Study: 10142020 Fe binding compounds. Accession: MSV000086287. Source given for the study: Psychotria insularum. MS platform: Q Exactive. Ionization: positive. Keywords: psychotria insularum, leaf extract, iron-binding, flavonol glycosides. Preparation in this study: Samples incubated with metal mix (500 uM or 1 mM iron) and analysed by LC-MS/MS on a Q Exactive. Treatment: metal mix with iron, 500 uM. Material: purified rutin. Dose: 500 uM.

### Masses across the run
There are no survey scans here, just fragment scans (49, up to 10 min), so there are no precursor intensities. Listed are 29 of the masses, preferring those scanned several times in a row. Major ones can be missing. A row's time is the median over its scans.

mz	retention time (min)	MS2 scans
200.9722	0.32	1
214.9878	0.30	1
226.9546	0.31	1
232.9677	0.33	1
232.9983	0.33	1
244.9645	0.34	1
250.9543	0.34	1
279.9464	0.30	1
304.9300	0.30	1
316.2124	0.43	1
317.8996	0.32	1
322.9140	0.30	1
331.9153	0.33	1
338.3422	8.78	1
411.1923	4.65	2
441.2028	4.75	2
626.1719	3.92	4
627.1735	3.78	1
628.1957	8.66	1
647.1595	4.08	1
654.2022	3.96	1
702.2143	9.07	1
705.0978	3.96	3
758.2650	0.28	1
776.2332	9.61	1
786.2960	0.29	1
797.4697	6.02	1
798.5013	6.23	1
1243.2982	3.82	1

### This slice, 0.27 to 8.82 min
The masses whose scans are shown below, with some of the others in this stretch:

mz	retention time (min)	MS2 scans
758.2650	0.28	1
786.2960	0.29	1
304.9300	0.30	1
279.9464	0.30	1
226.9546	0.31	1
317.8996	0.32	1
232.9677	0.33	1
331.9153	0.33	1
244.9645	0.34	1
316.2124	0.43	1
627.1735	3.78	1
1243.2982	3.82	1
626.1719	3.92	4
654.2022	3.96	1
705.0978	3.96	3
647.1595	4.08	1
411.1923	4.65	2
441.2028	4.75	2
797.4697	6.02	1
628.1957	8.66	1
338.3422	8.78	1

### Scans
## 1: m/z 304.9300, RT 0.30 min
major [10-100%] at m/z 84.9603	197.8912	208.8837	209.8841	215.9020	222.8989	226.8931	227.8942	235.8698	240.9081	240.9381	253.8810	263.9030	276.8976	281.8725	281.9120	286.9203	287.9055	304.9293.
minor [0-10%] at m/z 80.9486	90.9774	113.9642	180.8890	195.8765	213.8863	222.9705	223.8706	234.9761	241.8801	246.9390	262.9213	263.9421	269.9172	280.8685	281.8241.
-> Reads as inorganic or metal-containing ion. Estimated probability 0.80.

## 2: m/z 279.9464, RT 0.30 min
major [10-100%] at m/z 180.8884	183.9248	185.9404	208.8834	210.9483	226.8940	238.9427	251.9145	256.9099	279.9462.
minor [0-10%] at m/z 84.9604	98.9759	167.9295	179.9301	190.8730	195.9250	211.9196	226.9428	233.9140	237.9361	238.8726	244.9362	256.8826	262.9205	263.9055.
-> Reads as inorganic or metal-containing ion. Estimated probability 0.65.

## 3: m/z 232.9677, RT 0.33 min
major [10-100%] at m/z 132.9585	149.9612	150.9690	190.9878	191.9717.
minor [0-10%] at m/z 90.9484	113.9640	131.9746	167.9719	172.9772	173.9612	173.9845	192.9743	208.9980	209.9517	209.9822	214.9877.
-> Reads as inorganic or metal-containing ion. Estimated probability 0.80.

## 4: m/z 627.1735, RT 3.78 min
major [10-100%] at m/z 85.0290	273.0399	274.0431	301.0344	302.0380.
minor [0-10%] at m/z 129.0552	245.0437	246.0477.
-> By mass alone: 129.0552 C6H9O3+, 85.0290 C4H5O2+. No confident formula. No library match.

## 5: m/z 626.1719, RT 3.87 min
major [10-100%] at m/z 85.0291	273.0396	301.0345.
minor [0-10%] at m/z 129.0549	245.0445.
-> Ion formula C27H32NO16+; adduct and structure open. Estimated probability 0.98.
Fragment ions: m/z 85.0291 C4H5O2+ | m/z 129.0549 C6H9O3+ | m/z 245.0445 C13H9O5+ | m/z 273.0396 C14H9O6+ | m/z 301.0345 C15H9O7+

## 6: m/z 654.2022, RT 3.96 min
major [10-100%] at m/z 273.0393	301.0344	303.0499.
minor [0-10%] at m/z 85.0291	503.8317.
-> By mass alone: 85.0291 C4H5O2+. Tentative formulas, best first: C27H37NNaO16+ 0.23. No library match.

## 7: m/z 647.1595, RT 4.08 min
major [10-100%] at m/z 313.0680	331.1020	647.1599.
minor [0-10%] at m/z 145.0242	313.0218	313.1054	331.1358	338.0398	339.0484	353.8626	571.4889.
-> Likely formula C28H32O16 ([M+Na]+, ion C28H32NaO16+). Estimated probability 0.99.
Fragment ions: m/z 313.0218 C12H9O10+ | m/z 313.0680 C15H14NaO6+ | m/z 313.1054 C16H18NaO5+ | m/z 338.0398 C16H11NaO7+• | m/z 339.0484 C16H12NaO7+ | m/z 647.1599 precursor
Ranked candidates for C28H32O16 [M+Na]+: COc1cc(-c2oc3cc(O)cc(O)c3c(=O)c2OCC2OC(OC3OC(C)C(O)C(O)C3O)C(O)C(O)C2O)ccc1O 0.25 | isorhamnetin-3-O-rutinoside, COc1cc(-c2oc3cc(O)cc(O)c3c(=O)c2OC2OC(COC3OC(C)C(O)C(O)C3O)C(O)C(O)C2O)ccc1O 0.22 | Isorhamnetin 3-O-neohesperidoside, COc1cc(-c2oc3cc(O)cc(O)c3c(=O)c2OC2OC(CO)C(O)C(O)C2OC2OC(C)C(O)C(O)C2O)ccc1O 0.13 | COc1cc(-c2oc3cc(O)cc(O)c3c(=O)c2OC2OC(CO)C(OC3OC(C)C(O)C(O)C3O)C(O)C2O)ccc1O 0.06 | none of these 0.34

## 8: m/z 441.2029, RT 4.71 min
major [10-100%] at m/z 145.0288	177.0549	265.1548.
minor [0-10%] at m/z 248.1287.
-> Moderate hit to Diferuloyl putrescine, COc1cc(C=CC(=O)NCCCCNC(=O)C=Cc2ccc(O)c(OC)c2)ccc1O; C24H28N2O6 as [M+H]+. The formula is firmer than the structure. (Benzenoids > Phenols).
Fragment ions: m/z 145.0288 C9H5O2+ | m/z 177.0549 C10H9O3+ | m/z 248.1287 C14H18NO3+ (loss of C10H11NO3) | m/z 265.1548 C14H21N2O3+ (loss of C10H8O3)

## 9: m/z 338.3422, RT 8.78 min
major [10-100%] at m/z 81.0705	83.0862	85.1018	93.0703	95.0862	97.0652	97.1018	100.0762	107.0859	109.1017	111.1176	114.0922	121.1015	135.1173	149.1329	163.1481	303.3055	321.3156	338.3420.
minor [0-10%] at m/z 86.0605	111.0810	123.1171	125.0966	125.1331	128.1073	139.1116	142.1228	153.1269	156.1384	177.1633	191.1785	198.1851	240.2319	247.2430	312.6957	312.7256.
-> Likely formula C22H43NO ([M+H]+, ion C22H44NO+). Estimated probability 0.96. Class: Fatty Acyls.
Fragment ions: m/z 81.0705 C6H9+ | m/z 83.0862 C6H11+ | m/z 85.1018 C6H13+ | m/z 86.0605 C4H8NO+ | m/z 93.0703 C7H9+ | m/z 95.0862 C7H11+ | m/z 97.0652 C6H9O+ | m/z 97.1018 C7H13+ | m/z 100.0762 C5H10NO+ | m/z 107.0859 C8H11+ | m/z 109.1017 C8H13+ | m/z 111.0810 C7H11O+ | m/z 111.1176 C8H15+ | m/z 114.0922 C6H12NO+ | m/z 121.1015 C9H13+ | m/z 123.1171 C9H15+ | m/z 125.0966 C8H13O+ | m/z 125.1331 C9H17+ | m/z 128.1073 C7H14NO+ | m/z 135.1173 C10H15+ | m/z 139.1116 C9H15O+ (loss of C13H29N) | m/z 142.1228 C8H16NO+ (loss of C14H28) | m/z 149.1329 C11H17+ | m/z 156.1384 C9H18NO+ (loss of C13H26) | m/z 163.1481 C12H19+ | m/z 198.1851 C12H24NO+ (loss of C10H20) | m/z 240.2319 C15H30NO+ (loss of C7H14) | m/z 303.3055 C22H39+ (loss of H2O + NH3) | m/z 321.3156 C22H41O+ (loss of NH3) | m/z 338.3420 precursor

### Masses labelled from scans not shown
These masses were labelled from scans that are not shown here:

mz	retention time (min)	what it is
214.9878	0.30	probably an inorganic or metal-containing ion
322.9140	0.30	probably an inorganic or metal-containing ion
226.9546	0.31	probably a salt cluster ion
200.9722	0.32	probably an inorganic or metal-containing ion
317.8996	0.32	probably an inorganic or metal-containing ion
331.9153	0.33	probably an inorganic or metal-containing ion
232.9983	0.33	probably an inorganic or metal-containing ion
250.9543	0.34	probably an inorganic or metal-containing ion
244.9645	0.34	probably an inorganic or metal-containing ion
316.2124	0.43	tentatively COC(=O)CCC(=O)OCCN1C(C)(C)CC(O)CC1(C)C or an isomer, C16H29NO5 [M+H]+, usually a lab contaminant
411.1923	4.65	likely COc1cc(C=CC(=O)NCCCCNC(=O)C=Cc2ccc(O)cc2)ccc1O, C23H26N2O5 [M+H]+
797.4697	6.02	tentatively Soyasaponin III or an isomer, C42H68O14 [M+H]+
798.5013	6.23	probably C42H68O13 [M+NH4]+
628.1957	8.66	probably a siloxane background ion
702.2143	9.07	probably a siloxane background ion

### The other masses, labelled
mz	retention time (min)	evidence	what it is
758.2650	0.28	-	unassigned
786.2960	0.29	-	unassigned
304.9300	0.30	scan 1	probably an inorganic or metal-containing ion
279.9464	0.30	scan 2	probably an inorganic or metal-containing ion
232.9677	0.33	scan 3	probably an inorganic or metal-containing ion
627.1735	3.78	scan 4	unassigned
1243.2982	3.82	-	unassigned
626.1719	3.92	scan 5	C27H32NO16+
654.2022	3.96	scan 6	unassigned
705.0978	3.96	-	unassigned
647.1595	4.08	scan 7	probably C28H32O16 [M+Na]+
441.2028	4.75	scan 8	tentatively Diferuloyl putrescine or an isomer, C24H28N2O6 [M+H]+
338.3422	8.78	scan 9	probably C22H43NO [M+H]+
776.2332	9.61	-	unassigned